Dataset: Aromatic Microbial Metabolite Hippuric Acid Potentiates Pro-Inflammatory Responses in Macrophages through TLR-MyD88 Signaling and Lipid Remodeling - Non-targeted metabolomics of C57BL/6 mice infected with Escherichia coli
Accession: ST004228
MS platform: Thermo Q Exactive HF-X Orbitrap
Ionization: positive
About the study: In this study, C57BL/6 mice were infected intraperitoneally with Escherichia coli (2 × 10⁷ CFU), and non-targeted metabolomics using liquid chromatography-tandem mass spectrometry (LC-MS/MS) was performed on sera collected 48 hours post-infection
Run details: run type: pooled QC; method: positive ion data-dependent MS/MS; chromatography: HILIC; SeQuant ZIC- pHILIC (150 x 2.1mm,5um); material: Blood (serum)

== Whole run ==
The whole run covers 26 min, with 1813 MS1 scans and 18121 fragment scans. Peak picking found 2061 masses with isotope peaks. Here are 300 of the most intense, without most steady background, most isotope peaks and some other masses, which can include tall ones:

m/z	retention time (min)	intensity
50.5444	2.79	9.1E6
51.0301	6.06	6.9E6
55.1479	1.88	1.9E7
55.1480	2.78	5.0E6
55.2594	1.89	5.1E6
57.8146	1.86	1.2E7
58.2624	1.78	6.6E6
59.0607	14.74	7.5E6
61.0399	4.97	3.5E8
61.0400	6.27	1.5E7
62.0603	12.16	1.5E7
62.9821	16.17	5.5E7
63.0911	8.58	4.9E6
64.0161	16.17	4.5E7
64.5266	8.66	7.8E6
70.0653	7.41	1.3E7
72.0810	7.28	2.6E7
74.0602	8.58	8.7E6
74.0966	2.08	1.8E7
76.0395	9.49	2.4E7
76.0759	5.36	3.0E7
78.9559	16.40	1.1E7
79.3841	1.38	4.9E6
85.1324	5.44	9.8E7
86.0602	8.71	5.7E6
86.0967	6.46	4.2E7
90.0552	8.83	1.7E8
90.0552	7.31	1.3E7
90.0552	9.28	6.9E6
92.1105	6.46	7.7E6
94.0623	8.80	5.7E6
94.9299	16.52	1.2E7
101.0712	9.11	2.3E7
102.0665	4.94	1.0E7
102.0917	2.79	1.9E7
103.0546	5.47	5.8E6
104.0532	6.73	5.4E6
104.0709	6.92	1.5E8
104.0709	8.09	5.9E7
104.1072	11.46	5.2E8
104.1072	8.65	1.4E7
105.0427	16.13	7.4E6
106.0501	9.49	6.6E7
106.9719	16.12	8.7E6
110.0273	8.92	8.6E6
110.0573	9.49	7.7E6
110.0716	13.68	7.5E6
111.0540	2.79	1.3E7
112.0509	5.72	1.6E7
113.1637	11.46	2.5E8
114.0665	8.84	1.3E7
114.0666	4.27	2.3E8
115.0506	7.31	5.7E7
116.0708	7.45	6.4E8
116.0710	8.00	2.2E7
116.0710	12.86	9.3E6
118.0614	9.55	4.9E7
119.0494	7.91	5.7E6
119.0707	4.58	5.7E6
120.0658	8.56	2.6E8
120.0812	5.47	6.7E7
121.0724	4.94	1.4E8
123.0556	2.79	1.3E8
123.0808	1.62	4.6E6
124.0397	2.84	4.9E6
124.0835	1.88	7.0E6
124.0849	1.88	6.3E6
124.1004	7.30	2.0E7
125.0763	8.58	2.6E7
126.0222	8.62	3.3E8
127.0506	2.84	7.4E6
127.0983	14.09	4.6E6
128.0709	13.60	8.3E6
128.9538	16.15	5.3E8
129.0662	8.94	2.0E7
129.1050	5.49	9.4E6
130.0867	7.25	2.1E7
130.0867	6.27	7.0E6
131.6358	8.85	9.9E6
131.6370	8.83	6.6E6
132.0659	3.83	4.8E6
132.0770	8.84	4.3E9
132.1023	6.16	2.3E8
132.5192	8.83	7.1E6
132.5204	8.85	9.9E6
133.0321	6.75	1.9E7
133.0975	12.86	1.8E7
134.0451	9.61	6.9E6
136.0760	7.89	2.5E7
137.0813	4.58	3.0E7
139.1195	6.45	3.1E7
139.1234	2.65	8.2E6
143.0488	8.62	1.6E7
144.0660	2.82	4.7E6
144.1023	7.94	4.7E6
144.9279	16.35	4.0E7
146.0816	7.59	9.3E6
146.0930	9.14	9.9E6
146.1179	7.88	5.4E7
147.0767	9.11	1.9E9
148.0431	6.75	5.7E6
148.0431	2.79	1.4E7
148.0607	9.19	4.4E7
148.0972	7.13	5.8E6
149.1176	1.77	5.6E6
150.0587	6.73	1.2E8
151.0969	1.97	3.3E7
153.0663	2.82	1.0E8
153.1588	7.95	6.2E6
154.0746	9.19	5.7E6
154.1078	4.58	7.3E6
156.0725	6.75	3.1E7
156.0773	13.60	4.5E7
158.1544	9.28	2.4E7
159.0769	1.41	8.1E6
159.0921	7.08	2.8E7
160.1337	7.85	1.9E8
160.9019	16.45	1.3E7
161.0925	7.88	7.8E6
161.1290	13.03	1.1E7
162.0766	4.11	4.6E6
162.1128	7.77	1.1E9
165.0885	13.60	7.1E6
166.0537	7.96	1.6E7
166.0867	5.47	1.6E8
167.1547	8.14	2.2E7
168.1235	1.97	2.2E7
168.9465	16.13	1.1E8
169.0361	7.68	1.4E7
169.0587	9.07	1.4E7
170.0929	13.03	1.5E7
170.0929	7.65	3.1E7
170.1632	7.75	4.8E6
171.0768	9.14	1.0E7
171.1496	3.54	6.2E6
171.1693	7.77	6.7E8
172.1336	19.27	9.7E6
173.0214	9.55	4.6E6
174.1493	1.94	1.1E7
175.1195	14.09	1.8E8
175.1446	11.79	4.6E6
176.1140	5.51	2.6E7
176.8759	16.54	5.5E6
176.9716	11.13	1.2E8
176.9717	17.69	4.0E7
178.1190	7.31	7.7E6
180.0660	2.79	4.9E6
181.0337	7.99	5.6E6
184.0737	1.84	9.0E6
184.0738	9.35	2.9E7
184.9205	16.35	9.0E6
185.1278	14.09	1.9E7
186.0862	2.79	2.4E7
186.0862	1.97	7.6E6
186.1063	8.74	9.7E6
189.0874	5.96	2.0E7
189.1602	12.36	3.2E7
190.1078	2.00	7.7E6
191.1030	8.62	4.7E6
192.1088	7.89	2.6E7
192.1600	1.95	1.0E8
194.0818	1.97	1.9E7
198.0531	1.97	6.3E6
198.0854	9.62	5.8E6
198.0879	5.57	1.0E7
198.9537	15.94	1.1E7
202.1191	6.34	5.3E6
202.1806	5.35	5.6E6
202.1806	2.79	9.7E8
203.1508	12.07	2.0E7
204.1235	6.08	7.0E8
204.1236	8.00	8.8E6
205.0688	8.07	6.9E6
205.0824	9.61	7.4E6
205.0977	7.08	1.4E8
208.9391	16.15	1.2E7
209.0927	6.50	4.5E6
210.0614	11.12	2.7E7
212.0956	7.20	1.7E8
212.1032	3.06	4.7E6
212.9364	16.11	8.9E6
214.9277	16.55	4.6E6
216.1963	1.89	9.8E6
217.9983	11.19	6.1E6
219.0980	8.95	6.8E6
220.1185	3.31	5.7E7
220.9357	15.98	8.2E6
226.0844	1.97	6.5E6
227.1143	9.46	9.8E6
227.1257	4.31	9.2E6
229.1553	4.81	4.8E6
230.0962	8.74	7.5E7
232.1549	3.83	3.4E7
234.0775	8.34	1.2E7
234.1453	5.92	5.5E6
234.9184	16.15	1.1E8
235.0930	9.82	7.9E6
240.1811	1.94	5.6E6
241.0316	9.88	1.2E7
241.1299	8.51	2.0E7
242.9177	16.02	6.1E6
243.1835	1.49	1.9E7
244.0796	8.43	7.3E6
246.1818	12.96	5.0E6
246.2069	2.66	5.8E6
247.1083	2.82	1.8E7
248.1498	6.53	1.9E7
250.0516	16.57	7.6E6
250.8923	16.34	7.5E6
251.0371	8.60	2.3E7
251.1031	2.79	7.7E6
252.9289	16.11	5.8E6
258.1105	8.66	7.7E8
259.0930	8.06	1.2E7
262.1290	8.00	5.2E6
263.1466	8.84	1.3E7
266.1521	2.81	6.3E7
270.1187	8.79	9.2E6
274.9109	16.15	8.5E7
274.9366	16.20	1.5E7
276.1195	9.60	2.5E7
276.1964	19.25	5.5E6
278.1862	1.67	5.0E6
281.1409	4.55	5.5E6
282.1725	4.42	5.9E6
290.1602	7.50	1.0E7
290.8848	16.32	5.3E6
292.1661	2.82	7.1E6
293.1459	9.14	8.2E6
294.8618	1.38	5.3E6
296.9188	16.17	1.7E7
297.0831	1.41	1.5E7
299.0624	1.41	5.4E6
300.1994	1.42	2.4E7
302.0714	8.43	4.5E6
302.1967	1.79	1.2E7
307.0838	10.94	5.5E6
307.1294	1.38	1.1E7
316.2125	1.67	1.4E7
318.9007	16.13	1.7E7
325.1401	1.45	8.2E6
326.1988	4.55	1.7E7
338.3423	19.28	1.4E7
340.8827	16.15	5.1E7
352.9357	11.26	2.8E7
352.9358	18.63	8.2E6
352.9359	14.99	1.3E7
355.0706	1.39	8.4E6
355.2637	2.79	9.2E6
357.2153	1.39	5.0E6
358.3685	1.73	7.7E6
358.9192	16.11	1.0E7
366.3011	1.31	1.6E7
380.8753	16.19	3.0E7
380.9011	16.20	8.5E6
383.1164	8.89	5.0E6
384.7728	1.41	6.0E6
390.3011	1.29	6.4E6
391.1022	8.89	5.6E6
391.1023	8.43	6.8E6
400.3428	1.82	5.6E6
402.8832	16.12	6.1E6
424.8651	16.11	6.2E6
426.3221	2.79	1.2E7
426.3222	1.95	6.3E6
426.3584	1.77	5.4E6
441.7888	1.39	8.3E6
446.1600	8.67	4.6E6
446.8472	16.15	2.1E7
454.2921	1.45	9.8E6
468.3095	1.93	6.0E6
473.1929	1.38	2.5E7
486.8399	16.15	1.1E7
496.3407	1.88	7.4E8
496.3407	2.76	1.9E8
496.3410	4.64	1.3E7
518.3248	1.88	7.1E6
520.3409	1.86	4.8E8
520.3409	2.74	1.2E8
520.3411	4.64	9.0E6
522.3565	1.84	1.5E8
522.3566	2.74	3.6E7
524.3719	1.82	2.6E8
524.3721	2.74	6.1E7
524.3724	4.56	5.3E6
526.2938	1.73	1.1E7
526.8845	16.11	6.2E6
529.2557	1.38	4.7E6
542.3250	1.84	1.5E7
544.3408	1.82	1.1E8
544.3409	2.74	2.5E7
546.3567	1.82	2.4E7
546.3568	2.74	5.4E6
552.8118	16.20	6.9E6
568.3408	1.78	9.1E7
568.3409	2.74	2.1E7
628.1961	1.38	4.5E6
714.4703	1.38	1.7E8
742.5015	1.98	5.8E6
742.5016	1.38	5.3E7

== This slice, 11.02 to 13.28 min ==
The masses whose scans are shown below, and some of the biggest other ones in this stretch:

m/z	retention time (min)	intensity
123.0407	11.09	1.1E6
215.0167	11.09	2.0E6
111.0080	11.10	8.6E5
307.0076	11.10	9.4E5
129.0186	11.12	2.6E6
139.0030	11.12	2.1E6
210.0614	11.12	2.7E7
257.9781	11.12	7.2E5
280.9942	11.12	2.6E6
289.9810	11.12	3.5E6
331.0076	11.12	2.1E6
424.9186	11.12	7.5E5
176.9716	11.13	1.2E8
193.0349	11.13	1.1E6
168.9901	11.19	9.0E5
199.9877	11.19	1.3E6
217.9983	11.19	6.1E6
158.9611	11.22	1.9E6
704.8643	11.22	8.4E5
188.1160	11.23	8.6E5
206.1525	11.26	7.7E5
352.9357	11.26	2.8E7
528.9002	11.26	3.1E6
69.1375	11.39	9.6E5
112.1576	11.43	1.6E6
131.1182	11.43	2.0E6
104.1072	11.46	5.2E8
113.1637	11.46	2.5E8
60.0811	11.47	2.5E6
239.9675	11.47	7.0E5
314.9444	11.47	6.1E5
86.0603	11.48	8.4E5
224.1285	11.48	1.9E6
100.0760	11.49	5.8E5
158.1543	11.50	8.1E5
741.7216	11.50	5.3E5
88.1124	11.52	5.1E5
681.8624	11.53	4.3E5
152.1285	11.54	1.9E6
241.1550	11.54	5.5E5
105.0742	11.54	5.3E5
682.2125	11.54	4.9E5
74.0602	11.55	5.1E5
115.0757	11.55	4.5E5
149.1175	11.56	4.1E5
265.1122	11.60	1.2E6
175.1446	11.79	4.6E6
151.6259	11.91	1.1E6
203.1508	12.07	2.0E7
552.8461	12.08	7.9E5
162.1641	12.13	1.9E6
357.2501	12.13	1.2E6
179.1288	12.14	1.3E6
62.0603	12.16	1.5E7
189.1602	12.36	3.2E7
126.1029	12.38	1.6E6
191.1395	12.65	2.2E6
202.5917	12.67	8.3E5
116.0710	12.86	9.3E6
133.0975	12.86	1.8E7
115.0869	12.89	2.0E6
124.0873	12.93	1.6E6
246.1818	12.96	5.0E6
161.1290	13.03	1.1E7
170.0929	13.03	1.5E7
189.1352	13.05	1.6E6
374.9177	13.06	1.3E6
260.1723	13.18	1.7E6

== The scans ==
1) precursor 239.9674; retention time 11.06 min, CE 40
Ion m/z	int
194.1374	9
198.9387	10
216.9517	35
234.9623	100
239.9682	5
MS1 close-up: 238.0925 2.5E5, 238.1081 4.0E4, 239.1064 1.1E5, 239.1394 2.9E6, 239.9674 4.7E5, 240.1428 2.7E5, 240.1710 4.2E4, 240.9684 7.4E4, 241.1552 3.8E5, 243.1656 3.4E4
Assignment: Reads as inorganic or metal-containing ion. Estimated probability 0.80.

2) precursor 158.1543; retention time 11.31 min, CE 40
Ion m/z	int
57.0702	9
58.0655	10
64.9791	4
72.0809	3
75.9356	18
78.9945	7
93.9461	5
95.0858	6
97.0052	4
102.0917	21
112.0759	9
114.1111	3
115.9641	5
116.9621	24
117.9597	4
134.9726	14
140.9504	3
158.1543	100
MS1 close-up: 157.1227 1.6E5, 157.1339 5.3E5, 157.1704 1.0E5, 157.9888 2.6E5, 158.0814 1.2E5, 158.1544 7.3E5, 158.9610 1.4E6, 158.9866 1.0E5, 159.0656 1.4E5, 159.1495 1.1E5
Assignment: Ion formula probably C9H20NO+.

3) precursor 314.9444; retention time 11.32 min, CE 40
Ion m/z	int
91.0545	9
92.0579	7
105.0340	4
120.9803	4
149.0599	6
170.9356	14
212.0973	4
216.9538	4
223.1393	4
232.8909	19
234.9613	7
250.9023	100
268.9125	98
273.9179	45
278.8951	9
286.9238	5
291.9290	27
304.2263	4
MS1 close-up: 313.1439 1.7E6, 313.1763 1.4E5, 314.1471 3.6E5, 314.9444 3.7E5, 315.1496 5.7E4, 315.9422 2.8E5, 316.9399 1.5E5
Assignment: Reads as inorganic or metal-containing ion. Estimated probability 0.80.

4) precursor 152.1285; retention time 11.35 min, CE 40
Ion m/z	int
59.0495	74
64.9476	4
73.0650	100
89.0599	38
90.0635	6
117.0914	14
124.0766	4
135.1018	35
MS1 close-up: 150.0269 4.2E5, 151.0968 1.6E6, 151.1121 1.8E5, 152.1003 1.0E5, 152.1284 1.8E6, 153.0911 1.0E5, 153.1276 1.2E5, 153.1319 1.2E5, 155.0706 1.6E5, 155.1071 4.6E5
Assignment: [M+NH4]+ of C6H14O3; a weak lead is 2-(2-Ethoxyethoxy)ethanol, CCOCCOCCO or something close to it. Estimated probability 0.52.
Peak formulas, by exact mass:
  135.1018: C6H15O3+ loss of NH3
  117.0914: C6H13O2+ loss of H2O + NH3
  89.0599: C4H9O2+
  73.0650: C4H9O+
  59.0495: C3H7O+
Candidates for C6H14O3 [M+NH4]+, with the chance of each:
  2-(2-Ethoxyethoxy)ethanol, CCOCCOCCO: 0.47
  not listed: 0.53

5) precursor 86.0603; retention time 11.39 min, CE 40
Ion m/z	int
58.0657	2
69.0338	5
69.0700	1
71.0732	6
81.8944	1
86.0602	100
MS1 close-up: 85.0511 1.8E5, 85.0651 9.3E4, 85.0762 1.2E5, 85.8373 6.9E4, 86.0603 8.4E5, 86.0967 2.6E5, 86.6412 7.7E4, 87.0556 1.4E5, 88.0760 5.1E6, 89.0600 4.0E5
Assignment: Ion formula C4H8NO+; adduct and structure open.

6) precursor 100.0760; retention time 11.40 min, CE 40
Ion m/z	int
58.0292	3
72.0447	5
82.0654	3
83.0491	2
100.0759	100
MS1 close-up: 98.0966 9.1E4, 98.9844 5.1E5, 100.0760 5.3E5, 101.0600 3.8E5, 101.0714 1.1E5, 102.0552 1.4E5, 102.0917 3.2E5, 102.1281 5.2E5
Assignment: Ion formula C5H10NO+; adduct and structure open. Estimated probability 0.99.
Peak formulas, by exact mass:
  100.0759: C5H10NO+ precursor
  83.0491: C5H7O+ loss of NH3
  82.0654: C5H8N+ loss of H2O
  72.0447: C3H6NO+ loss of C2H4
  58.0292: C2H4NO+ loss of C3H6

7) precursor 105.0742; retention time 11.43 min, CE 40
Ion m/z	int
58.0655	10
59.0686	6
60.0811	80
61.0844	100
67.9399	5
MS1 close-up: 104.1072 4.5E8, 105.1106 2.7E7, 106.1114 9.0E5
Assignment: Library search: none. Formula: undetermined. Precursor loses CO2 to 61.0844. The spectrum may be mixed.

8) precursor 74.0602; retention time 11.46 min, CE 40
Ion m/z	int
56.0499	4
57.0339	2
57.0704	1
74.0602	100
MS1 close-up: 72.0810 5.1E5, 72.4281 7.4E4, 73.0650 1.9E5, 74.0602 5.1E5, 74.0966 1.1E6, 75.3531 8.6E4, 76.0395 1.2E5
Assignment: Likely formula C3H7NO ([M+H]+, ion C3H8NO+). Estimated probability 0.91. The spectrum may be mixed.
Peak formulas, by exact mass:
  74.0602: C3H8NO+ precursor
  57.0339: C3H5O+ loss of NH3
  56.0499: C3H6N+ loss of H2O
Candidates for C3H7NO [M+H]+, with the chance of each:
  Aminoacetone, CC(=O)CN: 0.36
  not listed: 0.64

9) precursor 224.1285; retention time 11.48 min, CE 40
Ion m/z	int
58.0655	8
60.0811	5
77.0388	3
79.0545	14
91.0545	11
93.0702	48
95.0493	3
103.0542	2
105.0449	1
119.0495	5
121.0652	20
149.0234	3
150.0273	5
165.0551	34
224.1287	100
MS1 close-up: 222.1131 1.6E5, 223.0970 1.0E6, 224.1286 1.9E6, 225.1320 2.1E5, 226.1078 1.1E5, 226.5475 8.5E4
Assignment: Ion formula C12H18NO3+; adduct and structure open. Estimated probability 1.00.
Peak formulas, by exact mass:
  224.1287: C12H18NO3+ precursor
  165.0551: C9H9O3+ loss of C3H9N
  121.0652: C8H9O+
  119.0495: C8H7O+
  95.0493: C6H7O+
  93.0702: C7H9+
  91.0545: C7H7+
  79.0545: C6H7+
  77.0388: C6H5+
  60.0811: C3H10N+
  58.0655: C3H8N+
Candidates for C12H18NO3 [M]+, with the chance of each:
  tyrosine betaine, C[N+](C)(C)C(Cc1ccc(O)cc1)C(=O)O: 0.10
  C[N+](C)(C)CC(OC(=O)O)c1ccccc1 (in silico): 0.05
  not listed: 0.85

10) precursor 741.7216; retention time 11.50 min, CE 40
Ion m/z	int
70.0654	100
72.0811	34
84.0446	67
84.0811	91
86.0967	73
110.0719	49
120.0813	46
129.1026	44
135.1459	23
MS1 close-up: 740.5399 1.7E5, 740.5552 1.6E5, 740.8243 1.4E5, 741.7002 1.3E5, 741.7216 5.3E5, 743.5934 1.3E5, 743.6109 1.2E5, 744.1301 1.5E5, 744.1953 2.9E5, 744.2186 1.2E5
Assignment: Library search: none. Formula: undetermined. Small ions: 129.1026 C6H13N2O+, 120.0813 C8H10N+, 110.0719 C5H8N3+, 86.0967 C5H12N+, 84.0811 C5H10N+, 84.0446 C4H6NO+, 72.0811 C4H10N+, 70.0654 C4H8N+. Often a marker: 120.0813 (phenylalanine immonium), 110.0719 (histidine immonium), 86.0967 (leucine or isoleucine immonium); isomers are possible.

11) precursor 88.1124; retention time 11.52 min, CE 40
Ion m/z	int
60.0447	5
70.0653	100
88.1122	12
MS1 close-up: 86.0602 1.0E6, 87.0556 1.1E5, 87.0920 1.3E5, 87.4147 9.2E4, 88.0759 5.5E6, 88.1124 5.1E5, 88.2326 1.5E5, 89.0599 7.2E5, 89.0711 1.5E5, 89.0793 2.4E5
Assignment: Ion formula probably C5H14N+. The spectrum may be mixed.

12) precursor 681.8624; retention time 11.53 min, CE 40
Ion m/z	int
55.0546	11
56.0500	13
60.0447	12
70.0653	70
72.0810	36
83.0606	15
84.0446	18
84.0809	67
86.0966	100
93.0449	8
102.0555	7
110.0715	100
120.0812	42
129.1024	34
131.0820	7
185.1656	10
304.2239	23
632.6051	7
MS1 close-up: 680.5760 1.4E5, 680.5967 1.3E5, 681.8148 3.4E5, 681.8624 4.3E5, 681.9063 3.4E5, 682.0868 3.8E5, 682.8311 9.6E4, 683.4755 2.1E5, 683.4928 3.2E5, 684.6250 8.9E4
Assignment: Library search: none. Formula: undetermined. Small ions: 131.0820 C5H11N2O2+, 129.1024 C6H13N2O+, 120.0812 C8H10N+, 110.0715 C5H8N3+, 102.0555 C4H8NO2+, 93.0449 C5H5N2+, 86.0966 C5H12N+, 84.0809 C5H10N+, 84.0446 C4H6NO+, 83.0606 C4H7N2+, 72.0810 C4H10N+, 70.0653 C4H8N+, 60.0447 C2H6NO+, 56.0500 C3H6N+, 55.0546 C4H7+. Often a marker: 120.0812 (phenylalanine immonium), 110.0715 (histidine immonium), 86.0966 (leucine or isoleucine immonium); isomers are possible. The spectrum may be mixed.

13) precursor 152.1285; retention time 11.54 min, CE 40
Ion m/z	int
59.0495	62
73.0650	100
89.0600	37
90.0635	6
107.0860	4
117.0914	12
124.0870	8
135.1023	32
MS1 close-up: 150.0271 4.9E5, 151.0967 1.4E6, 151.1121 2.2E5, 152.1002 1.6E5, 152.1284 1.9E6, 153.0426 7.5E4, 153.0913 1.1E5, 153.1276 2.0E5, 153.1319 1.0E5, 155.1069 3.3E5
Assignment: [M+NH4]+ of C6H14O3; a weak lead is 2-(2-Ethoxyethoxy)ethanol, CCOCCOCCO or something close to it. Estimated probability 0.52.
Peak formulas, by exact mass:
  135.1023: C6H15O3+ loss of NH3
  117.0914: C6H13O2+ loss of H2O + NH3
  89.0600: C4H9O2+
  73.0650: C4H9O+
  59.0495: C3H7O+
Candidates for C6H14O3 [M+NH4]+, with the chance of each:
  2-(2-Ethoxyethoxy)ethanol, CCOCCOCCO: 0.47
  not listed: 0.53

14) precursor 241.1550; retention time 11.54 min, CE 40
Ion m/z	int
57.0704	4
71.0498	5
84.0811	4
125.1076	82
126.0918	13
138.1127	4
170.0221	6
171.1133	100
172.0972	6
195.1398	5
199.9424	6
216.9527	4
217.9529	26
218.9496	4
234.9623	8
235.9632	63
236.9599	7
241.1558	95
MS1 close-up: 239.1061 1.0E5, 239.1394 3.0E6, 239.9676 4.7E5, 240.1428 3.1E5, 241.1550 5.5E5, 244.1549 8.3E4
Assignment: Ion formula probably C12H21N2O3+. Estimated probability 0.64.
Peak formulas, by exact mass:
  241.1558: C12H21N2O3+ precursor
  172.0972: C8H14NO3+ loss of C4H7N
  171.1133: C8H15N2O2+ loss of C4H6O
  126.0918: C7H12NO+
  125.1076: C7H13N2+
  71.0498: C4H7O+

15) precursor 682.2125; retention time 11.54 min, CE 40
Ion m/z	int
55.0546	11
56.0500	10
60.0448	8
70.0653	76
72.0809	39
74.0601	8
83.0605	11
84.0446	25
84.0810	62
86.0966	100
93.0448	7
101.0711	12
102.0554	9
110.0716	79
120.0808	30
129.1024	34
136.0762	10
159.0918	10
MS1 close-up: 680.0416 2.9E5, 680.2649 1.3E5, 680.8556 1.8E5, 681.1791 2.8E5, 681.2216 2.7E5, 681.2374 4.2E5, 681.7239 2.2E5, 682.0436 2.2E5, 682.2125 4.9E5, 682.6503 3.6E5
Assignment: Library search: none. Formula: undetermined. Small ions: 159.0918 C10H11N2+, 136.0762 C8H10NO+, 129.1024 C6H13N2O+, 120.0808 C8H10N+, 110.0716 C5H8N3+, 102.0554 C4H8NO2+, 101.0711 C4H9N2O+, 93.0448 C5H5N2+, 86.0966 C5H12N+, 84.0810 C5H10N+, 84.0446 C4H6NO+, 83.0605 C4H7N2+, 74.0601 C3H8NO+, 72.0809 C4H10N+, 70.0653 C4H8N+, 60.0448 C2H6NO+, 56.0500 C3H6N+, 55.0546 C4H7+. Often a marker: 120.0808 (phenylalanine immonium), 110.0716 (histidine immonium), 86.0966 (leucine or isoleucine immonium); isomers are possible. The spectrum may be mixed.

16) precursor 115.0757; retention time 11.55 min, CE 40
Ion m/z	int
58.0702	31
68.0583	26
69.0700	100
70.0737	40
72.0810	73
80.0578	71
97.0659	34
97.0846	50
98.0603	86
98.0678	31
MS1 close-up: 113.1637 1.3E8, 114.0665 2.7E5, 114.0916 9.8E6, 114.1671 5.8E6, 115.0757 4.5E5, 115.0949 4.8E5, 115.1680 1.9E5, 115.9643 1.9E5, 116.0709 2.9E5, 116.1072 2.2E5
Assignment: Likely formula C6H10O2 ([M+H]+, ion C6H11O2+). The spectrum may be mixed.

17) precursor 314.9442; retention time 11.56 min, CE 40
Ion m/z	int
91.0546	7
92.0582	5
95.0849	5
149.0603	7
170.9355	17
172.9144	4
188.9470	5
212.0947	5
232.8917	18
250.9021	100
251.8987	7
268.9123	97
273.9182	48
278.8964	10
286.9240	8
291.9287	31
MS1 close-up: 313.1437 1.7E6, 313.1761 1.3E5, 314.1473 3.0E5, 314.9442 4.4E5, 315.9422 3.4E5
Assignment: Reads as inorganic or metal-containing ion. Estimated probability 0.80.

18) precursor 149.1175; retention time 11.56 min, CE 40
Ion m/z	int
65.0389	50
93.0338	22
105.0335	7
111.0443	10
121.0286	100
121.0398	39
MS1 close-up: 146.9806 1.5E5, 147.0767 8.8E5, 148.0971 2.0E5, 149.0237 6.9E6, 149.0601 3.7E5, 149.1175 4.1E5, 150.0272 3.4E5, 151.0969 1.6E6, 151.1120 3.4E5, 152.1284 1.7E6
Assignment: Ion formula probably C7H17O3+. The spectrum may be mixed.

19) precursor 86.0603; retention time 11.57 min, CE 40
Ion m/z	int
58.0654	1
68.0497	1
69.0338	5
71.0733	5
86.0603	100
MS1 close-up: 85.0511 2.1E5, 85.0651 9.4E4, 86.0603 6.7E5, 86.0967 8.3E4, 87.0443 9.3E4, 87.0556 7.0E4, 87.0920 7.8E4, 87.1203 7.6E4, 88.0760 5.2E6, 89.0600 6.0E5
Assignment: Likely formula C4H7NO ([M+H]+, ion C4H8NO+). Estimated probability 0.96.
Peak formulas, by exact mass:
  86.0603: C4H8NO+ precursor
  69.0338: C4H5O+ loss of NH3
  68.0497: C4H6N+ loss of H2O
  58.0654: C3H8N+ loss of CO
Candidates for C4H7NO [M+H]+, with the chance of each:
  2-Pyrrolidinone, OC1=NCCC1: 0.15
  not listed: 0.85

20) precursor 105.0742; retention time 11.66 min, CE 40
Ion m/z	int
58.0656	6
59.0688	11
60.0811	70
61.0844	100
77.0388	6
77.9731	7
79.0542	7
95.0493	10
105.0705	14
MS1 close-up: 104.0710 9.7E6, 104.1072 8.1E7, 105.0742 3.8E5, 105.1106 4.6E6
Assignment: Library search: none. Formula: undetermined. Precursor loses CO2 to 61.0844. The spectrum may be mixed.

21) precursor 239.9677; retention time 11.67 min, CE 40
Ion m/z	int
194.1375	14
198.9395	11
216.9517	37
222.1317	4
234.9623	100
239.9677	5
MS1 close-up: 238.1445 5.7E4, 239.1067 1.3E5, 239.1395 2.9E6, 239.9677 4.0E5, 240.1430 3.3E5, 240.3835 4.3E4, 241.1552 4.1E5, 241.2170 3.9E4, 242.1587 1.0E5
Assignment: Reads as inorganic or metal-containing ion. Estimated probability 0.80.

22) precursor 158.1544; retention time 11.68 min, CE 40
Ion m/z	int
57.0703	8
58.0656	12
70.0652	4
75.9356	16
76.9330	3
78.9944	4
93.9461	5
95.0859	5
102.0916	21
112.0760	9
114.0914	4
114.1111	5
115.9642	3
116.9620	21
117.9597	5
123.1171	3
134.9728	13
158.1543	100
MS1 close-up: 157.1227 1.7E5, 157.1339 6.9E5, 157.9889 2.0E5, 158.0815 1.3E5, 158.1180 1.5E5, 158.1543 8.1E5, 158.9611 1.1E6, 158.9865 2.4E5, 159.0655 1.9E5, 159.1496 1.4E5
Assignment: Ion formula probably C9H20NO+.

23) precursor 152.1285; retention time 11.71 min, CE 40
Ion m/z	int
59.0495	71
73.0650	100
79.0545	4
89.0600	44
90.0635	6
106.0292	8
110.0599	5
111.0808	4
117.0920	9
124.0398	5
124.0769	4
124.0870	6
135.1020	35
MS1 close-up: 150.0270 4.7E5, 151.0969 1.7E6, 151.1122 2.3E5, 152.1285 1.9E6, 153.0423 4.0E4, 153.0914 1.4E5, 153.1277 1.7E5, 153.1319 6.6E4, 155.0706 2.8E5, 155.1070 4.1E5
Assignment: [M+NH4]+ of C6H14O3; a weak lead is 2-(2-Ethoxyethoxy)ethanol, CCOCCOCCO or something close to it. Estimated probability 0.52.
Peak formulas, by exact mass:
  135.1020: C6H15O3+ loss of NH3
  117.0920: C6H13O2+ loss of H2O + NH3
  89.0600: C4H9O2+
  73.0650: C4H9O+
  59.0495: C3H7O+
Candidates for C6H14O3 [M+NH4]+, with the chance of each:
  2-(2-Ethoxyethoxy)ethanol, CCOCCOCCO: 0.47
  not listed: 0.53

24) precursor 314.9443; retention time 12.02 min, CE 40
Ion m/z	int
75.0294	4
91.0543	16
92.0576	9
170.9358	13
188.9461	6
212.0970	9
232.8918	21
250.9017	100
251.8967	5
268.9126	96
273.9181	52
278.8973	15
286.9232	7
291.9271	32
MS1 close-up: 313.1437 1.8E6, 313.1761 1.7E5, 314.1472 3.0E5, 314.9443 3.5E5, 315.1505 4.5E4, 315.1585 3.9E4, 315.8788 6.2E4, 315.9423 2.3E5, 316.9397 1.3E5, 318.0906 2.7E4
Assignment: Reads as inorganic or metal-containing ion. Estimated probability 0.80.

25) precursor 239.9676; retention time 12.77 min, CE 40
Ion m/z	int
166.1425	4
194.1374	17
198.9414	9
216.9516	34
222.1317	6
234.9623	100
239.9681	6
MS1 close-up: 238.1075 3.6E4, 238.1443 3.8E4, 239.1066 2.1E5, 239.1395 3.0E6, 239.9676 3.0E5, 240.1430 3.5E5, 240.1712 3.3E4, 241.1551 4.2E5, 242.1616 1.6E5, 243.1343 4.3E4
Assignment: Reads as inorganic or metal-containing ion. Estimated probability 0.80. The spectrum may be mixed.

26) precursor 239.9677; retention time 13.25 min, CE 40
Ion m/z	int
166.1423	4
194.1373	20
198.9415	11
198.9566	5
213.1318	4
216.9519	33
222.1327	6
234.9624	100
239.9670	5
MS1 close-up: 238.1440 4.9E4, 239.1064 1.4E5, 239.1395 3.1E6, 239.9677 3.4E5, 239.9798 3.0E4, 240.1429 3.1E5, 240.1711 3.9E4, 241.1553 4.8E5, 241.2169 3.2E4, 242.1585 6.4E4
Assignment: Reads as inorganic or metal-containing ion. Estimated probability 0.80. The spectrum may be mixed.

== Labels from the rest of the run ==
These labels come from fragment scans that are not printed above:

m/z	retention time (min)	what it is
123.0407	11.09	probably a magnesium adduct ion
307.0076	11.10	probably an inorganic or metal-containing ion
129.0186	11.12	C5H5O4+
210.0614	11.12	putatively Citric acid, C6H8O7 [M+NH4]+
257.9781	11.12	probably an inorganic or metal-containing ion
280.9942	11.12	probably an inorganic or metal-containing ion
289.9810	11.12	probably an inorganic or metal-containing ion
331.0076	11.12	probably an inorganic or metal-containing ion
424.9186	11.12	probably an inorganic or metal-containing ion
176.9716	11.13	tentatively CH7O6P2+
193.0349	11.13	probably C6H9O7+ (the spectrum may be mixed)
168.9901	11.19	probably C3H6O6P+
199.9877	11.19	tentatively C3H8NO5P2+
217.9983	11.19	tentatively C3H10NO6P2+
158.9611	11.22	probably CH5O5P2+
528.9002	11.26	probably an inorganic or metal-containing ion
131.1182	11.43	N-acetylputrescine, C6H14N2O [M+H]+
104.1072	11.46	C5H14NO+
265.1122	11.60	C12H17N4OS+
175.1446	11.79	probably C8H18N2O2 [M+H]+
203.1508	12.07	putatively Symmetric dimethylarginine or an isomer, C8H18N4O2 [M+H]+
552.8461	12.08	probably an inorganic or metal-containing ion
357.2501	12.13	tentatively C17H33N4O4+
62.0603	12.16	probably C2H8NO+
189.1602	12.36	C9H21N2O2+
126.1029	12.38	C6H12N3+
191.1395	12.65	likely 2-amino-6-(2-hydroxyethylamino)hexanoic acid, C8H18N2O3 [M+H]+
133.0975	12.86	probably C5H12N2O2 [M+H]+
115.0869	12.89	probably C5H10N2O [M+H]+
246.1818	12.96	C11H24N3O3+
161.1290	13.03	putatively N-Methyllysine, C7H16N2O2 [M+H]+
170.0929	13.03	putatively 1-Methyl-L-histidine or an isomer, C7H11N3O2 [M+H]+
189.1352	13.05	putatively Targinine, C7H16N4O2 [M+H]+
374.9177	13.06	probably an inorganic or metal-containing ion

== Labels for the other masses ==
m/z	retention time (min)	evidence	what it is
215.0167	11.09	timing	probably [M+Na]+ of the molecule that gives 210.0614 (putatively Citric acid)
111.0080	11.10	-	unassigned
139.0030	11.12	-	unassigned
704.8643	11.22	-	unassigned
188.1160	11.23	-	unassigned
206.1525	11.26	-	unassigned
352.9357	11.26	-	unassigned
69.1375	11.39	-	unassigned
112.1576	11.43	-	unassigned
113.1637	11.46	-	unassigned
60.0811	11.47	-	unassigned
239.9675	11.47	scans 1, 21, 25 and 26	probably an inorganic or metal-containing ion
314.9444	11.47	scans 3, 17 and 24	probably an inorganic or metal-containing ion
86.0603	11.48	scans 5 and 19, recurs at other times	probably C4H7NO [M+H]+ (perhaps background, or a peak's tail)
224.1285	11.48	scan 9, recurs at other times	C12H18NO3+ (perhaps background, or a peak's tail)
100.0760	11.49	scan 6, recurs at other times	C5H10NO+ (perhaps background, or a peak's tail)
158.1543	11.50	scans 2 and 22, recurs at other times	tentatively C9H20NO+ (perhaps background, or a peak's tail)
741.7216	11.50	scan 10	unassigned
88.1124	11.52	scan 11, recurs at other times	tentatively C5H14N+ (the spectrum may be mixed) (perhaps background, or a peak's tail)
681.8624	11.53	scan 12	unassigned
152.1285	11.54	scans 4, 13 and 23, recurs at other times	tentatively 2-(2-Ethoxyethoxy)ethanol or an isomer, C6H14O3 [M+NH4]+, usually a lab contaminant (perhaps background, or a peak's tail)
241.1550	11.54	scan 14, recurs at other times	tentatively C12H21N2O3+ (perhaps background, or a peak's tail)
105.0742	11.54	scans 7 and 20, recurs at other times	unassigned (perhaps background, or a peak's tail)
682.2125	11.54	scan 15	unassigned
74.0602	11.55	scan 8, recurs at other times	probably C3H7NO [M+H]+ (the spectrum may be mixed) (perhaps background, or a peak's tail)
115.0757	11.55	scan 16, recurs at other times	probably C6H10O2 [M+H]+ (the spectrum may be mixed) (perhaps background, or a peak's tail)
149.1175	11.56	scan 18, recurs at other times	tentatively C7H17O3+ (the spectrum may be mixed) (perhaps background, or a peak's tail)
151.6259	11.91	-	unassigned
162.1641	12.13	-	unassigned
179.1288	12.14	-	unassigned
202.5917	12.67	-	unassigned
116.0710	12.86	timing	probably [M+H-NH3]+ of the molecule that gives 133.0975 (C5H12N2O2)
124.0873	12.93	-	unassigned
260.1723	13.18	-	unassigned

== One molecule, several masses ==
- At 11.12 min, 2 masses probably come from one molecule, putatively Citric acid (C6H8O7): 210.0614 [M+NH4]+ and 215.0167 [M+Na]+.
- At 12.86 min, 2 masses probably come from one molecule, C5H12N2O2: 133.0975 [M+H]+ and 116.0710 [M+H-NH3]+.